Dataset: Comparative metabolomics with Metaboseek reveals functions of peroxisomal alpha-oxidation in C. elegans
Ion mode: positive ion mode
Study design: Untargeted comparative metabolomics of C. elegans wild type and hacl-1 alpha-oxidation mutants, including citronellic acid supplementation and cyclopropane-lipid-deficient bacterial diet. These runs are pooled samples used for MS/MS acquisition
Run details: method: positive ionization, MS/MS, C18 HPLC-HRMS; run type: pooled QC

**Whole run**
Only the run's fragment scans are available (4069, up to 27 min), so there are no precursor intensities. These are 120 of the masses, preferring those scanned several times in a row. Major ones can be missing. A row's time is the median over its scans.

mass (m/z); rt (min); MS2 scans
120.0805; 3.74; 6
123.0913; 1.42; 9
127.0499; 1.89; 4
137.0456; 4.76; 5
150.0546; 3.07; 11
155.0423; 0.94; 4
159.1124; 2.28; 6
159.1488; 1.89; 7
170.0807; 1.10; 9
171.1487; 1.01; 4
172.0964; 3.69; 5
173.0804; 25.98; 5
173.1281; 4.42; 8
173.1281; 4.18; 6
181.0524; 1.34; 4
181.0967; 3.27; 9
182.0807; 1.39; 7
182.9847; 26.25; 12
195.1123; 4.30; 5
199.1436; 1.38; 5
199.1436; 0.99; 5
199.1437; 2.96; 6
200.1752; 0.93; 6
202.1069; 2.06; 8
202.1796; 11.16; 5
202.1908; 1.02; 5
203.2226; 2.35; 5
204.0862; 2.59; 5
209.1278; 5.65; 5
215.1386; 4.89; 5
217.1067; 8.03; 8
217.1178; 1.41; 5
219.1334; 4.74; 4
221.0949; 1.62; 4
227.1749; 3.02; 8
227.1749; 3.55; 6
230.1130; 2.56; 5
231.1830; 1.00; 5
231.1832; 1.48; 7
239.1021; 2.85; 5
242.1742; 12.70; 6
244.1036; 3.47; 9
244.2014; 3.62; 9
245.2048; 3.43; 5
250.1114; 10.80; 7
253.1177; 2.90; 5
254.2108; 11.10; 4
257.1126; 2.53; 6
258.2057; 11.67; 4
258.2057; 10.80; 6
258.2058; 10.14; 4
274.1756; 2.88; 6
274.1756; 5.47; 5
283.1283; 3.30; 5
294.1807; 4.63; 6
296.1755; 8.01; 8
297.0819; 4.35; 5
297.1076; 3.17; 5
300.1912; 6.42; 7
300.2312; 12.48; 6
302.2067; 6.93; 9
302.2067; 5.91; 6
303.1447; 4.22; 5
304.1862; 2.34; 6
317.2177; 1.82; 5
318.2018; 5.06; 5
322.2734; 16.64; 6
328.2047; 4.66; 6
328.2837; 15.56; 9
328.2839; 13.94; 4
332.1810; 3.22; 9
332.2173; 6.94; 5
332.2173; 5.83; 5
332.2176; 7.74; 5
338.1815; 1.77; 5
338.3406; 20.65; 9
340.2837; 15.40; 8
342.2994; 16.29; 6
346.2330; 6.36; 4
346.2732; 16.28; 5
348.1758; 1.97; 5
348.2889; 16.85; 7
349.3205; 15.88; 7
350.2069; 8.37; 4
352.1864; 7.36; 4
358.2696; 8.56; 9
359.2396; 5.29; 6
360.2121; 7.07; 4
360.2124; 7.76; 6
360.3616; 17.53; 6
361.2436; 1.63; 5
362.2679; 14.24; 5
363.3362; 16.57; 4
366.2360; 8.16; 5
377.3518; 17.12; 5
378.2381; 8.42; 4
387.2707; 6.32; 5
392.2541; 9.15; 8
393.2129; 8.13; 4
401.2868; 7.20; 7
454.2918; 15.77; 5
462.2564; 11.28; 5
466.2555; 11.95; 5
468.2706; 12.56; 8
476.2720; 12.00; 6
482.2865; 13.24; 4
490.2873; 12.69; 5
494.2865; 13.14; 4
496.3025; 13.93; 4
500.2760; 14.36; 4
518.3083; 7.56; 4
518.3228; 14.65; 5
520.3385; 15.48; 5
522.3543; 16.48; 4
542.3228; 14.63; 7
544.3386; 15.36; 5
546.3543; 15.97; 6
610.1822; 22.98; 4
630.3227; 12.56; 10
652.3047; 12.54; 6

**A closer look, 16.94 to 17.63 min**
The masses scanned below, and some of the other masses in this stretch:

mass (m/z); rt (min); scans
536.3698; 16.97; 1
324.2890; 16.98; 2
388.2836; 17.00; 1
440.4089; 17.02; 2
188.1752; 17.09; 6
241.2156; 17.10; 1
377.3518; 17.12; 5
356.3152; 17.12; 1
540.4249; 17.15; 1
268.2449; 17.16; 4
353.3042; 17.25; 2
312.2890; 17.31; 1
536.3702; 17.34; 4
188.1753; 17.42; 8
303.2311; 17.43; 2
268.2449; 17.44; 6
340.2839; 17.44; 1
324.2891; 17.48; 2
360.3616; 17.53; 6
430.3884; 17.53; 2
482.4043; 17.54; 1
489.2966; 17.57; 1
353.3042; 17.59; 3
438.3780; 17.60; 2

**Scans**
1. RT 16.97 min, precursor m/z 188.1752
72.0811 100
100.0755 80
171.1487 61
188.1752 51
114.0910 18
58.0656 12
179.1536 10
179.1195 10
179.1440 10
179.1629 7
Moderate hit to N1-Acetylspermidine, C(CNCCCCN)CNC(C)=O; C9H21N3O as [M+H]+. The formula is firmer than the structure. Belongs to Organic acids and derivatives > Carboximidic acids and derivatives.
Assigned peaks:
  188.1752 precursor
  171.1487 C9H19N2O+
  114.0910 C6H12NO+
  100.0755 C5H10NO+
  72.0811 C4H10N+
  58.0656 C3H8N+

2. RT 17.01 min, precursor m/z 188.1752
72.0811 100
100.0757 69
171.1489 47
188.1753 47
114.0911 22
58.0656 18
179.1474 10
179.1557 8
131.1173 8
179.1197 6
Likely N8-Acetylspermidine, CC(=O)NCCCCNCCCN or a close isomer (C9H21N3O, [M+H]+). Estimated probability 0.70. Likely class: Carboximidic acids and derivatives.
Assigned peaks:
  188.1753 precursor
  171.1489 C9H19N2O+
  131.1173 C6H15N2O+
  114.0911 C6H12NO+
  100.0757 C5H10NO+
  72.0811 C4H10N+
  58.0656 C3H8N+

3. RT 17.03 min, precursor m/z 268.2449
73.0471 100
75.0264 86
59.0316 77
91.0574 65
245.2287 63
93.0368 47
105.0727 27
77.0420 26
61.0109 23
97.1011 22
Unknown.

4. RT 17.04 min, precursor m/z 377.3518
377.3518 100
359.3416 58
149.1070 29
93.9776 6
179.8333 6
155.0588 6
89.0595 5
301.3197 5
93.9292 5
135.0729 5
Ion formula probably C24H45N2O+. Estimated probability 0.73.
Assigned peaks:
  377.3518 precursor
  359.3416 C24H43N2+
  149.1070 C9H13N2+

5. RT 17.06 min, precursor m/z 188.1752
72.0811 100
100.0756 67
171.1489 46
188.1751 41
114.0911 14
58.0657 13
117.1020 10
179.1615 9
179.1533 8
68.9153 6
Likely N8-Acetylspermidine, CC(=O)NCCCCNCCCN or a close isomer (C9H21N3O, [M+H]+). Estimated probability 0.72. Likely class: Carboximidic acids and derivatives.
Assigned peaks:
  188.1751 precursor
  171.1489 C9H19N2O+
  117.1020 C5H13N2O+
  114.0911 C6H12NO+
  100.0756 C5H10NO+
  72.0811 C4H10N+
  58.0657 C3H8N+

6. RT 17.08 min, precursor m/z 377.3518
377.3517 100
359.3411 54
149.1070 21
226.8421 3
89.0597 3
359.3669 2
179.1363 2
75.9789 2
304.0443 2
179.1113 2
Likely formula C24H44N2O ([M+H]+, ion C24H45N2O+). Estimated probability 0.82.
Assigned peaks:
  377.3517 precursor
  359.3411 C24H43N2+
  149.1070 C9H13N2+

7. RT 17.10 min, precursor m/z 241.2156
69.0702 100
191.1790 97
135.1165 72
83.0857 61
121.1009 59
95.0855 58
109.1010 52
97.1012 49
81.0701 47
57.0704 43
Likely formula C15H28O2 ([M+H]+, ion C15H29O2+). Estimated probability 0.77. Likely class: Fatty Acyls.
Assigned peaks:
  191.1790 C14H23+
  121.1009 C9H13+
  109.1010 C8H13+
  97.1012 C7H13+
  95.0855 C7H11+
  83.0857 C6H11+
  81.0701 C6H9+
  69.0702 C5H9+
  57.0704 C4H9+

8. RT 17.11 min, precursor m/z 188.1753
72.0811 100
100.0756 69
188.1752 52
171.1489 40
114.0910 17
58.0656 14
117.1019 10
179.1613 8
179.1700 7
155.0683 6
Likely N8-Acetylspermidine, CC(=O)NCCCCNCCCN or a close isomer (C9H21N3O, [M+H]+). Estimated probability 0.71. Likely class: Carboximidic acids and derivatives.
Assigned peaks:
  188.1752 precursor
  171.1489 C9H19N2O+
  117.1019 C5H13N2O+
  114.0910 C6H12NO+
  100.0756 C5H10NO+
  72.0811 C4H10N+
  58.0656 C3H8N+

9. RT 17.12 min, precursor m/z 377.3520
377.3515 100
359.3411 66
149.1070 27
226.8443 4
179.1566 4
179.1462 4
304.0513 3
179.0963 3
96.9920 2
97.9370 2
Ion formula probably C24H45N2O+. This scan alone may not settle the call. Estimated probability 0.72.
Assigned peaks:
  377.3515 precursor
  359.3411 C24H43N2+
  149.1070 C9H13N2+

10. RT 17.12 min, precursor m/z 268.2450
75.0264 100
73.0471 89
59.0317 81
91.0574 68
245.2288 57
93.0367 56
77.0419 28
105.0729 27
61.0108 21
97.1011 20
No annotation.

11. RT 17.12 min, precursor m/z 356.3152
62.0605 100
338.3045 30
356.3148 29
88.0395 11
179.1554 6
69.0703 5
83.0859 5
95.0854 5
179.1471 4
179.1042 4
A weak lead: NAE 19:1;O, C21H41NO3, [M+H]+. Estimated probability 0.51.
Assigned peaks:
  356.3148 precursor
  338.3045 C21H40NO2+
  95.0854 C7H11+
  88.0395 C3H6NO2+
  83.0859 C6H11+
  69.0703 C5H9+
  62.0605 C2H8NO+

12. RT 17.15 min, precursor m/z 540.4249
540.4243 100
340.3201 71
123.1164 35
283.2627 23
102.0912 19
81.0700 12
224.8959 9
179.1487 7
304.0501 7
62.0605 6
Likely formula C31H57NO6 ([M+H]+, ion C31H58NO6+). Estimated probability 0.91. Likely class: Fatty Acyls.
Assigned peaks:
  540.4243 precursor
  340.3201 C21H42NO2+
  283.2627 C18H35O2+
  123.1164 C9H15+
  102.0912 C5H12NO+
  81.0700 C6H9+
  62.0605 C2H8NO+
Structure candidates for C31H57NO6 [M+H]+, most likely first:
  CCCCCCCCCCCCCCCC(=O)OCCN1C(C)(C)CC(OC(=O)CCC(=O)O)CC1(C)C (in silico) (0.23)
  not listed (0.77)

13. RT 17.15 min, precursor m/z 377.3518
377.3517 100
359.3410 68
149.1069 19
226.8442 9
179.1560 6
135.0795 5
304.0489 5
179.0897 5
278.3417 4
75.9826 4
Ion formula probably C24H45N2O+. This scan alone may not settle the call. Estimated probability 0.72.
Assigned peaks:
  377.3517 precursor
  359.3410 C24H43N2+
  149.1069 C9H13N2+
  135.0795 C9H11O+

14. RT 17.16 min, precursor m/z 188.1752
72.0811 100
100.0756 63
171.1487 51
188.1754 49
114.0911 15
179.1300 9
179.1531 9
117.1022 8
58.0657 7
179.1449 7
Tentatively N1-Acetylspermidine, CC(=O)NCCCNCCCCN (C9H21N3O, [M+H]+). Estimated probability 0.51. Likely class: Carboximidic acids and derivatives.
Assigned peaks:
  188.1754 precursor
  171.1487 C9H19N2O+
  117.1022 C5H13N2O+
  114.0911 C6H12NO+
  100.0756 C5H10NO+
  72.0811 C4H10N+
  58.0657 C3H8N+
Structure candidates for C9H21N3O [M+H]+, most likely first:
  N1-Acetylspermidine, CC(=O)NCCCNCCCCN (0.51)
  not listed (0.49)

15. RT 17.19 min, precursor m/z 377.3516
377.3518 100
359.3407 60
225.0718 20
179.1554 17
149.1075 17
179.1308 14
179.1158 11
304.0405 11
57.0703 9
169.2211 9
Ion formula C24H45N2O+; adduct and structure open. This scan alone may not settle the call.

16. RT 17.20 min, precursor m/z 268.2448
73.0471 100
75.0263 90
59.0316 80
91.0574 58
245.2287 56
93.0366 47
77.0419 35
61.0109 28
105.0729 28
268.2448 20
Unassigned.

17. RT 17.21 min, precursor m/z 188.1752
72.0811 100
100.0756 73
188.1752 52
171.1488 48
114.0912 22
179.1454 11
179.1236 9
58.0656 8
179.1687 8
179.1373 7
Putatively N1-Acetylspermidine (C9H21N3O, [M+H]+): CC(=O)NCCCNCCCCN. Compound class: Organic acids and derivatives > Carboximidic acids and derivatives.
Assigned peaks:
  188.1752 precursor
  171.1488 C9H19N2O+
  114.0912 C6H12NO+
  100.0756 C5H10NO+
  72.0811 C4H10N+
  58.0656 C3H8N+

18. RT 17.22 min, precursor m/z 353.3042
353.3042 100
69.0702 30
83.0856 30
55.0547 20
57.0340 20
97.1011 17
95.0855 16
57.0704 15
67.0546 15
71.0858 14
A weak lead: MG 19:1, C22H42O4, [M+H-H2O]+. Estimated probability 0.65.
Assigned peaks:
  353.3042 precursor
  97.1011 C7H13+
  95.0855 C7H11+
  83.0856 C6H11+
  71.0858 C5H11+
  69.0702 C5H9+
  67.0546 C5H7+
  57.0704 C4H9+
  57.0340 C3H5O+
  55.0547 C4H7+

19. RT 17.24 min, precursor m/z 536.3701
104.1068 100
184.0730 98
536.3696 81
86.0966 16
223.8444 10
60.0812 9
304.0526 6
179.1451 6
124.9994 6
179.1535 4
Fragments are those of a lysophosphatidylcholine. Mass fits LPC 19:1, C27H54NO7P, as [M+H]+. The chain is known only by its carbons and double bonds.
Assigned peaks:
  536.3696 precursor
  184.0730 C5H15NO4P+
  124.9994 C2H6O4P+
  104.1068 C5H14NO+
  86.0966 C5H12N+
  60.0812 C3H10N+

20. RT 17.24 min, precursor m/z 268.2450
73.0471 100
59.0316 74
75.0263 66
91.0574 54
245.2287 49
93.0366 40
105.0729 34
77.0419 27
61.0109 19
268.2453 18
No confident match or formula.

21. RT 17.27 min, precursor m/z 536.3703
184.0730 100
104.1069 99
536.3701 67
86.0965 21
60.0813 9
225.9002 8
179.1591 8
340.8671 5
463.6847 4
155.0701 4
LPC 19:1, C27H54NO7P, [M+H]+; lysophosphatidylcholine by its class-specific fragments. The chain is known only by its carbons and double bonds.
Assigned peaks:
  536.3701 precursor
  184.0730 C5H15NO4P+
  155.0701 C8H11O3+
  104.1069 C5H14NO+
  86.0965 C5H12N+
  60.0813 C3H10N+

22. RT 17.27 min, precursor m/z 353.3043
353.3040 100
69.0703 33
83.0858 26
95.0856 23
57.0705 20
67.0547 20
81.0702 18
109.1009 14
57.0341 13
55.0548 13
Likely the lipid MG 19:1 (C22H42O4, [M+H-H2O]+). Estimated probability 0.80.
Assigned peaks:
  353.3040 precursor
  109.1009 C8H13+
  95.0856 C7H11+
  83.0858 C6H11+
  81.0702 C6H9+
  69.0703 C5H9+
  67.0547 C5H7+
  57.0705 C4H9+
  57.0341 C3H5O+
  55.0548 C4H7+

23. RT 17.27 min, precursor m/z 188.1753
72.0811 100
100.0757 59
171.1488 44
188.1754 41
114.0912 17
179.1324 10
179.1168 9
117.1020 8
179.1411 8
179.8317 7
Likely N8-Acetylspermidine, CC(=O)NCCCCNCCCN or a close isomer (C9H21N3O, [M+H]+). Estimated probability 0.71. Likely class: Carboximidic acids and derivatives.
Assigned peaks:
  188.1754 precursor
  171.1488 C9H19N2O+
  117.1020 C5H13N2O+
  114.0912 C6H12NO+
  100.0757 C5H10NO+
  72.0811 C4H10N+

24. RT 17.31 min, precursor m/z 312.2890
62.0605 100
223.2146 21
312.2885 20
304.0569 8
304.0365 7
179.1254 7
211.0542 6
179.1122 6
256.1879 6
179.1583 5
Level 3: NAE 17:1 | C19H37NO2 | [M+H]+.
Assigned peaks:
  312.2885 precursor
  62.0605 C2H8NO+

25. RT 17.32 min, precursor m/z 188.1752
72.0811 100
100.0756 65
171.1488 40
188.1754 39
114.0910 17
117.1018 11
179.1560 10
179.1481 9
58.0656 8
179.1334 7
Tentatively N1-Acetylspermidine, CC(=O)NCCCNCCCCN (C9H21N3O, [M+H]+). Estimated probability 0.52. Likely class: Carboximidic acids and derivatives.
Assigned peaks:
  188.1754 precursor
  171.1488 C9H19N2O+
  117.1018 C5H13N2O+
  114.0910 C6H12NO+
  100.0756 C5H10NO+
  72.0811 C4H10N+
  58.0656 C3H8N+
Structure candidates for C9H21N3O [M+H]+, most likely first:
  N1-Acetylspermidine, CC(=O)NCCCNCCCCN (0.52)
  not listed (0.48)

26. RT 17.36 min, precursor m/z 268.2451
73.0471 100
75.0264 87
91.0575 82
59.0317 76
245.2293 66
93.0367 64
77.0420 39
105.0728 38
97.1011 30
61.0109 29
No annotation.

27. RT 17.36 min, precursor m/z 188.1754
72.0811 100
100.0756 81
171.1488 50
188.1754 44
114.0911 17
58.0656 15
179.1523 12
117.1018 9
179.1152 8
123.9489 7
Tentatively N1-Acetylspermidine, CC(=O)NCCCNCCCCN (C9H21N3O, [M+H]+). Estimated probability 0.51. Likely class: Carboximidic acids and derivatives.
Assigned peaks:
  188.1754 precursor
  171.1488 C9H19N2O+
  117.1018 C5H13N2O+
  114.0911 C6H12NO+
  100.0756 C5H10NO+
  72.0811 C4H10N+
  58.0656 C3H8N+
Structure candidates for C9H21N3O [M+H]+, most likely first:
  N1-Acetylspermidine, CC(=O)NCCCNCCCCN (0.51)
  not listed (0.49)

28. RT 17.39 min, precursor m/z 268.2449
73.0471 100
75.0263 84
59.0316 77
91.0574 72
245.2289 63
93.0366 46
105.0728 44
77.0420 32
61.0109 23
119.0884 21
Unassigned.

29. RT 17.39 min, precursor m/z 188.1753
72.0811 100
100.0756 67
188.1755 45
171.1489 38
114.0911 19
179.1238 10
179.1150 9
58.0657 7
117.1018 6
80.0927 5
Likely N8-Acetylspermidine, CC(=O)NCCCCNCCCN or a close isomer (C9H21N3O, [M+H]+). Estimated probability 0.71. Likely class: Carboximidic acids and derivatives.
Assigned peaks:
  188.1755 precursor
  171.1489 C9H19N2O+
  117.1018 C5H13N2O+
  114.0911 C6H12NO+
  100.0756 C5H10NO+
  72.0811 C4H10N+
  58.0657 C3H8N+

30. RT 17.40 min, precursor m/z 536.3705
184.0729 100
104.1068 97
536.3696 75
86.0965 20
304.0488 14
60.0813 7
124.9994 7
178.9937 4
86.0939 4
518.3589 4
lysophosphatidylcholine; LPC 19:1; C27H54NO7P; [M+H]+.
Assigned peaks:
  536.3696 precursor
  184.0729 C5H15NO4P+
  124.9994 C2H6O4P+
  104.1068 C5H14NO+
  86.0965 C5H12N+
  60.0813 C3H10N+

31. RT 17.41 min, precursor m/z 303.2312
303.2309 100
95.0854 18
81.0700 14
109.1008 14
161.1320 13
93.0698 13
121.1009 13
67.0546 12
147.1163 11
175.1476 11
Ion formula C20H31O2+; adduct and structure open. Estimated probability 1.00.
Assigned peaks:
  303.2309 precursor
  175.1476 C13H19+
  161.1320 C12H17+
  147.1163 C11H15+
  121.1009 C9H13+
  109.1008 C8H13+
  95.0854 C7H11+
  93.0698 C7H9+
  81.0700 C6H9+
  67.0546 C5H7+

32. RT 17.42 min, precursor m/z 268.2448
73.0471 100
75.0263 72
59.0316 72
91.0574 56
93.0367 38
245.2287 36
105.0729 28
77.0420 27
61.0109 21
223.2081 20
No annotation.

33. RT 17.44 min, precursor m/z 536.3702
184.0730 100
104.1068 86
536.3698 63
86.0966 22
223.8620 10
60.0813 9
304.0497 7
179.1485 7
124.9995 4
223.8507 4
Level 3: LPC 19:1 | C27H54NO7P | [M+H]+.
Assigned peaks:
  536.3698 precursor
  184.0730 C5H15NO4P+
  104.1068 C5H14NO+
  86.0966 C5H12N+
  60.0813 C3H10N+

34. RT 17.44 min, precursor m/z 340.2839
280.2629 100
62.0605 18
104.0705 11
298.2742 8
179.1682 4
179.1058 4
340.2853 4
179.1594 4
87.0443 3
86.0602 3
Ion formula C20H38NO3+; adduct and structure open. Estimated probability 1.00.
Assigned peaks:
  340.2853 precursor
  298.2742 C18H36NO2+
  280.2629 C18H34NO+
  179.1058 C11H15O2+
  104.0705 C4H10NO2+
  62.0605 C2H8NO+

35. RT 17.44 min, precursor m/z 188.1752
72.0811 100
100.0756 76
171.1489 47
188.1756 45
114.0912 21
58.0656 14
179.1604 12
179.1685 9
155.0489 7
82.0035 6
Likely N8-Acetylspermidine, CC(=O)NCCCCNCCCN or a close isomer (C9H21N3O, [M+H]+). Estimated probability 0.72. Likely class: Carboximidic acids and derivatives.
Assigned peaks:
  188.1756 precursor
  171.1489 C9H19N2O+
  114.0912 C6H12NO+
  100.0756 C5H10NO+
  72.0811 C4H10N+
  58.0656 C3H8N+

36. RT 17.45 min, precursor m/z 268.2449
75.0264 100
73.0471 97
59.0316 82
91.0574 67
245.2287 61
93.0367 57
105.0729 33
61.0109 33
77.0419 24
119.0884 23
Unknown.

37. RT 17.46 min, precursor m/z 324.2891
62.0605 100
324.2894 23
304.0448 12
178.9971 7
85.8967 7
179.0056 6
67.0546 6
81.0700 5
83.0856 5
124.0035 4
N-acylethanolamine; NAE 18:2; C20H37NO2; [M+H]+.
Assigned peaks:
  324.2894 precursor
  83.0856 C6H11+
  81.0700 C6H9+
  67.0546 C5H7+
  62.0605 C2H8NO+

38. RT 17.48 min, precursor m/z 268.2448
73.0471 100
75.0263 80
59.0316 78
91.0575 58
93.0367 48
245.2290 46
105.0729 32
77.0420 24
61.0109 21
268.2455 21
Not annotated.

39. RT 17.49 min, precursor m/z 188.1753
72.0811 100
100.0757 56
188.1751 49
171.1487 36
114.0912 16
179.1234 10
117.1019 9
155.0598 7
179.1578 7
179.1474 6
Tentatively N1-Acetylspermidine, CC(=O)NCCCNCCCCN (C9H21N3O, [M+H]+). Estimated probability 0.52. Likely class: Carboximidic acids and derivatives.
Assigned peaks:
  188.1751 precursor
  171.1487 C9H19N2O+
  117.1019 C5H13N2O+
  114.0912 C6H12NO+
  100.0757 C5H10NO+
  72.0811 C4H10N+
Structure candidates for C9H21N3O [M+H]+, most likely first:
  N1-Acetylspermidine, CC(=O)NCCCNCCCCN (0.52)
  not listed (0.48)

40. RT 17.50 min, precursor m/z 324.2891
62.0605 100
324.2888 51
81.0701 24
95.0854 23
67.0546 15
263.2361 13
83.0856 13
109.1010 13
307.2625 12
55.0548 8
Fragments are those of a N-acylethanolamine. Mass fits NAE 18:2, C20H37NO2, as [M+H]+.
Assigned peaks:
  324.2888 precursor
  307.2625 C20H35O2+
  263.2361 C18H31O+
  109.1010 C8H13+
  95.0854 C7H11+
  83.0856 C6H11+
  81.0701 C6H9+
  67.0546 C5H7+
  62.0605 C2H8NO+
  55.0548 C4H7+

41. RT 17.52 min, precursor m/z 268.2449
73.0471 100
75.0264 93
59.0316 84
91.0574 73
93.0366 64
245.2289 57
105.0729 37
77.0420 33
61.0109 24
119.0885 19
Unknown.

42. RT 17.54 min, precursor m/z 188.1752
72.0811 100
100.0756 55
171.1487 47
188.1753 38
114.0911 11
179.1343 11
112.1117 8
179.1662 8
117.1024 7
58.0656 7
Tentatively N1-Acetylspermidine, CC(=O)NCCCNCCCCN (C9H21N3O, [M+H]+). Estimated probability 0.51. Likely class: Carboximidic acids and derivatives.
Assigned peaks:
  188.1753 precursor
  171.1487 C9H19N2O+
  117.1024 C5H13N2O+
  114.0911 C6H12NO+
  112.1117 C7H14N+
  100.0756 C5H10NO+
  72.0811 C4H10N+
  58.0656 C3H8N+
Structure candidates for C9H21N3O [M+H]+, most likely first:
  N1-Acetylspermidine, CC(=O)NCCCNCCCCN (0.51)
  not listed (0.49)

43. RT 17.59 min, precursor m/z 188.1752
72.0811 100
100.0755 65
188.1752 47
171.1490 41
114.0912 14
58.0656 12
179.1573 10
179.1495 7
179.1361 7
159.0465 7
Tentatively N1-Acetylspermidine, CC(=O)NCCCNCCCCN (C9H21N3O, [M+H]+). Estimated probability 0.51. Likely class: Carboximidic acids and derivatives.
Assigned peaks:
  188.1752 precursor
  171.1490 C9H19N2O+
  114.0912 C6H12NO+
  100.0755 C5H10NO+
  72.0811 C4H10N+
  58.0656 C3H8N+
Structure candidates for C9H21N3O [M+H]+, most likely first:
  N1-Acetylspermidine, CC(=O)NCCCNCCCCN (0.51)
  not listed (0.49)

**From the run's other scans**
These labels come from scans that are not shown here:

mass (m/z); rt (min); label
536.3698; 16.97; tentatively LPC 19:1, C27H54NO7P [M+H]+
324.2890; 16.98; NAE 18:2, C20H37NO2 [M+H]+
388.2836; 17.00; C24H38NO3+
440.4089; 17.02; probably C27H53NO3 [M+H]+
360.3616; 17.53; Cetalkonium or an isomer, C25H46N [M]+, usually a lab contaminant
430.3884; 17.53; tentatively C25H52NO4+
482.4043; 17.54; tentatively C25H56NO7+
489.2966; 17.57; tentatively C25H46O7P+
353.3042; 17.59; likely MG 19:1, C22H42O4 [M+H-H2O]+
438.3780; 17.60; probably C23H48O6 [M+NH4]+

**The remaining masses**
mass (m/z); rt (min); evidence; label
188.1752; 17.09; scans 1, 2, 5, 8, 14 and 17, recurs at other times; likely N8-Acetylspermidine or an isomer, C9H21N3O [M+H]+ (perhaps background, or a peak's tail)
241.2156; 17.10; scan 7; probably C15H28O2 [M+H]+
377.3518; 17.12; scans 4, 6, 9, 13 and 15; probably C24H44N2O [M+H]+
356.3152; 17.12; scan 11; tentatively NAE 19:1;O, C21H41NO3 [M+H]+
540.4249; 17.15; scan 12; probably C31H57NO6 [M+H]+
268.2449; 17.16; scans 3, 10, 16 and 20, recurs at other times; unknown (perhaps background, or a peak's tail)
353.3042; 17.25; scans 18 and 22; likely MG 19:1, C22H42O4 [M+H-H2O]+
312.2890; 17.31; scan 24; NAE 17:1, C19H37NO2 [M+H]+
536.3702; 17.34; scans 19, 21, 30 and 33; LPC 19:1, C27H54NO7P [M+H]+
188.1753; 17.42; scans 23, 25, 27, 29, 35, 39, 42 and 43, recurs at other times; likely N8-Acetylspermidine or an isomer, C9H21N3O [M+H]+ (perhaps background, or a peak's tail)
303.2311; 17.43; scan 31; C20H31O2+
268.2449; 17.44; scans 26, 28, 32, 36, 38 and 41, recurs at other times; unknown (perhaps background, or a peak's tail)
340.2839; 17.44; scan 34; C20H38NO3+
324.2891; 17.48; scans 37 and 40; NAE 18:2, C20H37NO2 [M+H]+